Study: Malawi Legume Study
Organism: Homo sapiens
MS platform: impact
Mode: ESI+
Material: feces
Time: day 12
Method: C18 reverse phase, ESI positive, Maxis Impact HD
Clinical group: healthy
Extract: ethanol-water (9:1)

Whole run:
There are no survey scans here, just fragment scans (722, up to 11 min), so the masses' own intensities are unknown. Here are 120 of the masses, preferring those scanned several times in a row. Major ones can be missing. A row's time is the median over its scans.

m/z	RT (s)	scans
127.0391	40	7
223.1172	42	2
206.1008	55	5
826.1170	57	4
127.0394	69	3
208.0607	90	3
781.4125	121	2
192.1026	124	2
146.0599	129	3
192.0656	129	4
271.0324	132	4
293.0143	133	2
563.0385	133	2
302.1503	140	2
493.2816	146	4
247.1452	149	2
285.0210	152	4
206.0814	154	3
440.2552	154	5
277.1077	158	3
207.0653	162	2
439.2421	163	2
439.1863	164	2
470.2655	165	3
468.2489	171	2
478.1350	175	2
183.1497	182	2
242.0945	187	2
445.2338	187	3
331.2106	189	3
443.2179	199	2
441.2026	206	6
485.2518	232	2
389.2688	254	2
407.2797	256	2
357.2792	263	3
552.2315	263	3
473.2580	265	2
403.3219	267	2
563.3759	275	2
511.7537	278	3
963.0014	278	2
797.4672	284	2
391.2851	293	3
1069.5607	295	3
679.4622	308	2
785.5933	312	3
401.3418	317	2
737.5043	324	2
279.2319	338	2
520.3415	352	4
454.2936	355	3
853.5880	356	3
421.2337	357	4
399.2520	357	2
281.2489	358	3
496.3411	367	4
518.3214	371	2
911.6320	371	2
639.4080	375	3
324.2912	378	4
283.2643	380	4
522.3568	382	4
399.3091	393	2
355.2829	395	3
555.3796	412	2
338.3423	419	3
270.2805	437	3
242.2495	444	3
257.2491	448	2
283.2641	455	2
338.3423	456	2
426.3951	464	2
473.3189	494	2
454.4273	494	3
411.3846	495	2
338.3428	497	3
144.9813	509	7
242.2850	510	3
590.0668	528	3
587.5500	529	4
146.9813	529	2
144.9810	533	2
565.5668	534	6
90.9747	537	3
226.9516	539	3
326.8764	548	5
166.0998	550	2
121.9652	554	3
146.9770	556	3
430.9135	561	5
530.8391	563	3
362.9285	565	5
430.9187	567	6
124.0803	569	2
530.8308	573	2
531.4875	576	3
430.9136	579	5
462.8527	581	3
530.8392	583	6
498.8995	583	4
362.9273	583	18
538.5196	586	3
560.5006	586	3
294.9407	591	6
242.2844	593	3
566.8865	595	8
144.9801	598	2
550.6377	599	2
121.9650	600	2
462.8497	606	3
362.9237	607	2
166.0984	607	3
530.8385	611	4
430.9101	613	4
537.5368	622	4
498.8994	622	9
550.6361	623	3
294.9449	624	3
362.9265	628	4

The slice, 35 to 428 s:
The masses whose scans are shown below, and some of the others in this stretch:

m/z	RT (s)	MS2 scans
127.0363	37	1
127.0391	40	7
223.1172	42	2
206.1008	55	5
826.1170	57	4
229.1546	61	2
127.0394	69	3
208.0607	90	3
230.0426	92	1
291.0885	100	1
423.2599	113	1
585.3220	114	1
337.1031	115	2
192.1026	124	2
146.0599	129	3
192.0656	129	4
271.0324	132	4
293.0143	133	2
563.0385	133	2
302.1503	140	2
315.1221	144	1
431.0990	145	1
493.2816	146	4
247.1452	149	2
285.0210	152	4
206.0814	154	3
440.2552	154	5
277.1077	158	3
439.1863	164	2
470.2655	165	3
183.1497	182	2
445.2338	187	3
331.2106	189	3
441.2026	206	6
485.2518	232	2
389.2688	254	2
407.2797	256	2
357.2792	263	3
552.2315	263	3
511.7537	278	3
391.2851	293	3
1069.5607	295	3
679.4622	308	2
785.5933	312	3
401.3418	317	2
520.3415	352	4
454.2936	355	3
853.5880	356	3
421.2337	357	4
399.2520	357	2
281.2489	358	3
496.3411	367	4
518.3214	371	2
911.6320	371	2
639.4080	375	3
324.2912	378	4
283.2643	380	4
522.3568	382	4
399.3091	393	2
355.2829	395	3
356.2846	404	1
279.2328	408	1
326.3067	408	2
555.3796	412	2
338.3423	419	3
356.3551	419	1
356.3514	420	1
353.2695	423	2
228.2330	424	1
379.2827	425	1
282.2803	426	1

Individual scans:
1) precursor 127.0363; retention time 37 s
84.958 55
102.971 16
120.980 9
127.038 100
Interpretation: Likely inorganic or metal-containing ion. (p = 0.80)

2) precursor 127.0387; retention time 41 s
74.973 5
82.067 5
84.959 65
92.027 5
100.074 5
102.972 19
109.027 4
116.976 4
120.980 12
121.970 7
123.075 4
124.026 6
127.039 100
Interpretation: Best ion formula, uncertain: C6H7O3+.

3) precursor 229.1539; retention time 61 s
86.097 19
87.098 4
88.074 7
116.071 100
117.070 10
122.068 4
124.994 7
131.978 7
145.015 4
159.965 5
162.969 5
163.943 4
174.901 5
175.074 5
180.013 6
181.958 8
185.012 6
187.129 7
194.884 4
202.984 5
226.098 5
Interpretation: C11H21N2O3+; most likely C11H20N2O3 as [M+H]+. No structure assigned. (p = 0.88) Likely class: Carboxylic acids and derivatives.

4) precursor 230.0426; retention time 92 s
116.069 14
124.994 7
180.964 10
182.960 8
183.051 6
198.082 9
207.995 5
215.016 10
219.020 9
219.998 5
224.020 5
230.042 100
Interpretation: Best ion formula, uncertain: C10H9NNaO4+. Another ion of the same compound would help confirm this.

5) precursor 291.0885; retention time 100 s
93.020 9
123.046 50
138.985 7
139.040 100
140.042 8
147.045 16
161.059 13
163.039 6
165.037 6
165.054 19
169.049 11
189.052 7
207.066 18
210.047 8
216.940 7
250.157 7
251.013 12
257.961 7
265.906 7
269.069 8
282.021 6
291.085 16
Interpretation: C15H15O6+; most likely C15H14O6 as [M+H]+. No structure assigned. A better scan would help confirm this. (p = 0.77).
Ranked candidates for C15H14O6 [M+H]+: 0.21 epicatechin, Oc1cc(O)c2c(c1)OC(c1ccc(O)c(O)c1)C(O)C2; 0.04 3`,4,4`,5,7-Pentahydroxyflavan, Oc1cc(O)c2c(c1)OC(c1ccc(O)c(O)c1)CC2O; 0.75 none of these

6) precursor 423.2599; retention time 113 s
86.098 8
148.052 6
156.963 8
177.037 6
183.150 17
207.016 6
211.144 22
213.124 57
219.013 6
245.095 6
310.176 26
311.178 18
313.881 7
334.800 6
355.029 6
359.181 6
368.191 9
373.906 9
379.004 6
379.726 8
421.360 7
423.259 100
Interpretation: Assigned product ions: 310.176 C15H24N3O4+, 213.124 C10H17N2O3+. Best ion formula, uncertain: C21H35N4O5+. (p = 0.73).
Ranked candidates for C21H34N4O5 [M+H]+: 0.06 CCC(C)C(N)C(=O)N1CCCC1C(=O)N1CCCC1C(=O)N1CCCC1C(=O)O (in silico); 0.04 CC(C)CC(N)C(=O)N1CCCC1C(=O)N1CCCC1C(=O)N1CCCC1C(=O)O (in silico); 0.90 none of these

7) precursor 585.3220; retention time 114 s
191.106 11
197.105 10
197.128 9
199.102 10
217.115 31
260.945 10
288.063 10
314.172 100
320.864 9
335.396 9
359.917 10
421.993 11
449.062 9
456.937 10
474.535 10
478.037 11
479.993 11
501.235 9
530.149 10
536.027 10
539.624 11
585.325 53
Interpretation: C26H45N6O9+; most likely C26H44N6O9 as [M+H]+. No structure assigned. (p = 0.90). Likely class: Polypeptides. A better scan would help confirm this.
Ranked candidates for C26H44N6O9 [M+H]+: 0.12 CC(N)C(=O)NC(C(=O)NC(C(=O)N1CCCC1C(=O)N1CCCC1C(=O)NC(C(=O)O)C(C)O)C(C)O)C(C)C (in silico); 0.88 none of these

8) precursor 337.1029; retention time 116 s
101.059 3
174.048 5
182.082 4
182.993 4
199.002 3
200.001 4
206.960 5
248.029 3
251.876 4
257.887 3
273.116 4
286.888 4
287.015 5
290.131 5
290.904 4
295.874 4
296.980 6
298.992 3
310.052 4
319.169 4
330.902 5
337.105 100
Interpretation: Composition C18H18NaO5+; not identified further. Another ion of the same compound would help confirm this.

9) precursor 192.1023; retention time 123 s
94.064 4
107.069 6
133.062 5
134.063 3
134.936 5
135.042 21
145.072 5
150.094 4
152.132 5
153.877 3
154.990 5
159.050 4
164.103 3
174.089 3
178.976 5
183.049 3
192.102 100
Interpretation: Best ion formula, uncertain: C11H14NO2+.

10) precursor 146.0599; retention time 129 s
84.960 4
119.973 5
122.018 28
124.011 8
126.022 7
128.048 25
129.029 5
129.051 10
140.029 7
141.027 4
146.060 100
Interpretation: Best ion formula, uncertain: C9H8NO+. A better scan would help confirm this.

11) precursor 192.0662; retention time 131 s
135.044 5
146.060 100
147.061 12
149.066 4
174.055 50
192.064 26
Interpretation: Assigned ions: 174.055 C10H8NO2+, 146.060 C9H8NO+. Tentatively 5-hydroxyindole-3-acetic acid, O=C(O)Cc1c[nH]c2ccc(O)cc12 (C10H9NO3, [M+H]+). (p = 0.53).
Ranked candidates for C10H9NO3 [M+H]+: 0.53 5-hydroxyindole-3-acetic acid, O=C(O)Cc1c[nH]c2ccc(O)cc12; 0.07 (2-oxo-2,3-dihydro-1H-indol-3-yl)acetic acid, O=C(O)CC1C(O)=Nc2ccccc21; 0.40 none of these

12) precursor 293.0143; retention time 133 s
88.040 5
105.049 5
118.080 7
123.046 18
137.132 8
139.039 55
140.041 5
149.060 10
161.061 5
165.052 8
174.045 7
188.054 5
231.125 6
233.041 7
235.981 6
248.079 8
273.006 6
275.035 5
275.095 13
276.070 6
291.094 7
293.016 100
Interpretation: Best ion formula, uncertain: C9H10N4NaO2S2+. A better scan would help confirm this.

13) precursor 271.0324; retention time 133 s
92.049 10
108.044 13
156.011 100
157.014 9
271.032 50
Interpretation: Putatively sulfamethizole (C9H10N4O2S2, [M+H]+): c1cc(S(=O)(=O)Nc2nnc(C)s2)ccc1N. (Benzenoids / Benzene and substituted derivatives)

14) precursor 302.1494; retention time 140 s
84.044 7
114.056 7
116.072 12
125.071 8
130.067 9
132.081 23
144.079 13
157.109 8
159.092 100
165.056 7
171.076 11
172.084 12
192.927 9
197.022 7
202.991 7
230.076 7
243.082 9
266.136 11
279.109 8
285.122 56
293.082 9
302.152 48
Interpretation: [M+H]+ of C16H19N3O3; a weak lead is trp-pro, NC(Cc1c[nH]c2ccccc12)C(=O)N1CCCC1C(=O)O or something close to it. (p = 0.58).
Ranked candidates for C16H19N3O3 [M+H]+: 0.45 trp-pro, NC(Cc1c[nH]c2ccccc12)C(=O)N1CCCC1C(=O)O; 0.06 NC(Cc1cc2ccccc2[nH]1)C(=O)N1CCCC1C(=O)O; 0.06 COC(=O)C1(NC(=O)C(N)Cc2c[nH]c3ccccc23)CC1; 0.43 none of these

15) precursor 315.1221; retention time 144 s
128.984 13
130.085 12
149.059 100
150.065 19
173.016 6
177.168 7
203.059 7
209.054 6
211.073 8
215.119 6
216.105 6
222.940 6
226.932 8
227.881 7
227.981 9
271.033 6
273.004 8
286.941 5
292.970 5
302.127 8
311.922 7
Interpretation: Best ion formula, uncertain: C18H19O5+. A better scan would help confirm this. (p = 0.78)

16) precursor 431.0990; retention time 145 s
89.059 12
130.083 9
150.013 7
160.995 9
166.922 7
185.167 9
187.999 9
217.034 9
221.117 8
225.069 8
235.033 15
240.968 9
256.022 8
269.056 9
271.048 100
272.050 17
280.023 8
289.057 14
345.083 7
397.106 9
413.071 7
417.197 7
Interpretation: Best ion formula, uncertain: C21H19O10+. A better scan would help confirm this. Some main peaks are unassigned, so the spectrum may be mixed.

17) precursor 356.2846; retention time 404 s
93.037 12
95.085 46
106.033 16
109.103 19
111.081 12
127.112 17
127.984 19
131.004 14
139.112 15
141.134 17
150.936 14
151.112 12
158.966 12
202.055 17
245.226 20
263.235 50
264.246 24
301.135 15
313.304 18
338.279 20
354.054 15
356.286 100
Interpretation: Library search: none. No confident formula. By mass alone: 151.112 C10H15O+, 127.112 C8H15O+, 95.085 C7H11+.

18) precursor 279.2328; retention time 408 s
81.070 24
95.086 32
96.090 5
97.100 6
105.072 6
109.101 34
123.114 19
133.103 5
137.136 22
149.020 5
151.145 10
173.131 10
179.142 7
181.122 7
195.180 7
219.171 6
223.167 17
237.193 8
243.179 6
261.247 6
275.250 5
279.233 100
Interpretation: Assigned product ions: 179.142 C12H19O+, 109.101 C8H13+, 95.086 C7H11+, 81.070 C6H9+. Composition C18H31O2+; not identified further.

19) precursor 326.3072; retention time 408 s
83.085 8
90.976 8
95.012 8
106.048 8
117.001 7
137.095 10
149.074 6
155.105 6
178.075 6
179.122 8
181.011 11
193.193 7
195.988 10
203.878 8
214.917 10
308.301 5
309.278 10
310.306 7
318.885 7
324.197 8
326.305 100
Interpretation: Composition C20H40NO2+; not identified further.

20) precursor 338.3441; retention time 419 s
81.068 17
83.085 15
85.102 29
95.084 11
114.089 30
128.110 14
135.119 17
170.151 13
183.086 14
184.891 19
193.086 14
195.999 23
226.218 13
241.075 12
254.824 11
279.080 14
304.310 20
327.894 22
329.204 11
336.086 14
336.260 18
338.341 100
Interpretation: Best ion formula, uncertain: C22H44NO+. A better scan would help confirm this.

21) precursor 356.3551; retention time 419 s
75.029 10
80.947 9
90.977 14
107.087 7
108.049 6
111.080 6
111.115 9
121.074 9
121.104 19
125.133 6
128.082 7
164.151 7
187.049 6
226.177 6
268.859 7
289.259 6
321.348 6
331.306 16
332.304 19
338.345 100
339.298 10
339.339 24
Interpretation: C22H46NO2+; most likely C22H45NO2 as [M+H]+. No structure assigned. A better scan would help confirm this. (p = 0.76)

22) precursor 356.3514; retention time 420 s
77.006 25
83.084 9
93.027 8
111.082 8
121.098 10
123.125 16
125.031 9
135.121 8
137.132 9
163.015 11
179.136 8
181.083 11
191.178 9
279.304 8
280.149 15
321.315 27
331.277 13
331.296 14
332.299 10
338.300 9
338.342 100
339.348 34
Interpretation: Assigned product ions: 338.342 C22H44NO+, 321.315 C22H41O+. C22H46NO2+; most likely C22H45NO2 as [M+H]+. No structure assigned. (p = 0.76)

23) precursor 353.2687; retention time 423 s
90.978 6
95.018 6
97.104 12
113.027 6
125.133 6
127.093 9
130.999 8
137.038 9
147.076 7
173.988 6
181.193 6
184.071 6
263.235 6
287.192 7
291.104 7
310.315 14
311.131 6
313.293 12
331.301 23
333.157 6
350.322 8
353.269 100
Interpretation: Best ion formula, uncertain: C21H37O4+. A better scan would help confirm this.

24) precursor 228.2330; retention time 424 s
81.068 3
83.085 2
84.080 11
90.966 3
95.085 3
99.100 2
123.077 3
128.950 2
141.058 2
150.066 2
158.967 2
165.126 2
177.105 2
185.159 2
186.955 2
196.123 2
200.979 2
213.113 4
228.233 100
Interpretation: Best ion formula, uncertain: C14H30NO+.

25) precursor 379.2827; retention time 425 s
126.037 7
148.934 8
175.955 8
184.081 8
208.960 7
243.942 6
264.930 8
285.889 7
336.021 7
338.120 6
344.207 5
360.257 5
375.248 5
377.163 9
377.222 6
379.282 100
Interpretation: Best ion formula, uncertain: C23H39O4+. A better scan would help confirm this.

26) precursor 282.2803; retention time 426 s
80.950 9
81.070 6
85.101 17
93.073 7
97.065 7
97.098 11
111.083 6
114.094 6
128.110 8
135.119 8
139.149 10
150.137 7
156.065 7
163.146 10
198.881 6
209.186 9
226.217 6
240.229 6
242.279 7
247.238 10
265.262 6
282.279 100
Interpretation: Best ion formula, uncertain: C18H36NO+.

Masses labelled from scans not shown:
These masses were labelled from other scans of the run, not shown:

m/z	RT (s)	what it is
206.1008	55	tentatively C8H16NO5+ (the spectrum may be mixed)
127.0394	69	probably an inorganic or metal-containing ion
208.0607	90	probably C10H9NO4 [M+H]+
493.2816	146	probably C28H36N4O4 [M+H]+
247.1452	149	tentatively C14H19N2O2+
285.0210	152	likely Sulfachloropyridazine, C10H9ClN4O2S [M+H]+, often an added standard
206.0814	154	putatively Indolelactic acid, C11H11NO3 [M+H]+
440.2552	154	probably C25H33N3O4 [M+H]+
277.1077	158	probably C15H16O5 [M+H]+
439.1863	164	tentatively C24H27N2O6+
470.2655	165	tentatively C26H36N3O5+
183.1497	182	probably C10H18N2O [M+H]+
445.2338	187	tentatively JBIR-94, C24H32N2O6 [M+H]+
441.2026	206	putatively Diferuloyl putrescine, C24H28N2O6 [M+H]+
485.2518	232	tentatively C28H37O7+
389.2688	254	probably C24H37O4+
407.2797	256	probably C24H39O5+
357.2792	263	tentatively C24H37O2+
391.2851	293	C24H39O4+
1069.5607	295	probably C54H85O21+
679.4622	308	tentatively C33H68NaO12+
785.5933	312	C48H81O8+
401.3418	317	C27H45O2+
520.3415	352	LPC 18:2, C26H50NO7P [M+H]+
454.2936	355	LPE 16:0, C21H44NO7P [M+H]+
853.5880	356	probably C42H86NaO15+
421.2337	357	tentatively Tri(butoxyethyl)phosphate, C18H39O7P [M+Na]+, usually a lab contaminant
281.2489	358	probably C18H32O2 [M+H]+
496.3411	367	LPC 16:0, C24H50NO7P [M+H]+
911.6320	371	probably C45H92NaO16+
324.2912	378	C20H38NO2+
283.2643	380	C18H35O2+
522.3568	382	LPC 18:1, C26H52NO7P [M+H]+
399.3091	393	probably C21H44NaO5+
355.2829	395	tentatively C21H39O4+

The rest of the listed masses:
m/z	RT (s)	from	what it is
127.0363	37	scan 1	probably an inorganic or metal-containing ion
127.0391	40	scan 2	tentatively C6H7O3+
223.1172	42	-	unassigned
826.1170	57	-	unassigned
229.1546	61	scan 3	probably C11H20N2O3 [M+H]+
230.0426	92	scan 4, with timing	probably [M+Na]+ of the molecule that gives 208.0607 (C10H9NO4)
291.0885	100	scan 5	probably C15H14O6 [M+H]+
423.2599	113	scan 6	tentatively C21H35N4O5+
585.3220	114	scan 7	probably C26H44N6O9 [M+H]+
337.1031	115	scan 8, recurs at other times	probably C18H18NaO5+ (perhaps background, or a peak's tail)
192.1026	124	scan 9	tentatively C11H14NO2+
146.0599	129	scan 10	tentatively C9H8NO+
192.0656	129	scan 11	tentatively 5-hydroxyindole-3-acetic acid, C10H9NO3 [M+H]+
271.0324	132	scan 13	putatively sulfamethizole, C9H10N4O2S2 [M+H]+, often an added standard
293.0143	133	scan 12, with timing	probably [M+Na]+ of the molecule that gives 271.0324 (putatively sulfamethizole), often an added standard
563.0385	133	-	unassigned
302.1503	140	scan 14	tentatively trp-pro or an isomer, C16H19N3O3 [M+H]+
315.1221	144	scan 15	tentatively C18H19O5+
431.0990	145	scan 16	tentatively C21H19O10+ (the spectrum may be mixed)
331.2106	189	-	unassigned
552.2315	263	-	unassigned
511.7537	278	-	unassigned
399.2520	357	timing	probably [M+H]+ of the molecule that gives 421.2337 (tentatively Tri(butoxyethyl)phosphate), usually a lab contaminant
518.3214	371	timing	probably [M+Na]+ of the molecule that gives 496.3411 (LPC 16:0)
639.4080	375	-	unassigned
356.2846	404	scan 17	unassigned
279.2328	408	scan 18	probably C18H31O2+
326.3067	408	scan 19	probably C20H40NO2+
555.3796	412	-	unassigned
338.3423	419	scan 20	tentatively C22H44NO+
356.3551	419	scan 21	probably C22H45NO2 [M+H]+
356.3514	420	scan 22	probably C22H45NO2 [M+H]+
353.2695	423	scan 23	tentatively C21H37O4+
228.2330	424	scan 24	tentatively C14H30NO+
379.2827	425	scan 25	tentatively C23H39O4+
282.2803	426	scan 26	tentatively C18H36NO+

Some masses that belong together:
- At 90 s, 2 masses probably come from one molecule, C10H9NO4: 208.0607 [M+H]+ and 230.0426 [M+Na]+.
- At 132 s, 2 masses probably come from one molecule, putatively sulfamethizole (C9H10N4O2S2), often an added standard: 271.0324 [M+H]+ and 293.0143 [M+Na]+.
- At 357 s, 2 masses probably come from one molecule, tentatively Tri(butoxyethyl)phosphate (C18H39O7P), usually a lab contaminant: 421.2337 [M+Na]+ and 399.2520 [M+H]+.
- At 367 s, 2 masses probably come from one molecule, LPC 16:0 (C24H50NO7P): 496.3411 [M+H]+ and 518.3214 [M+Na]+.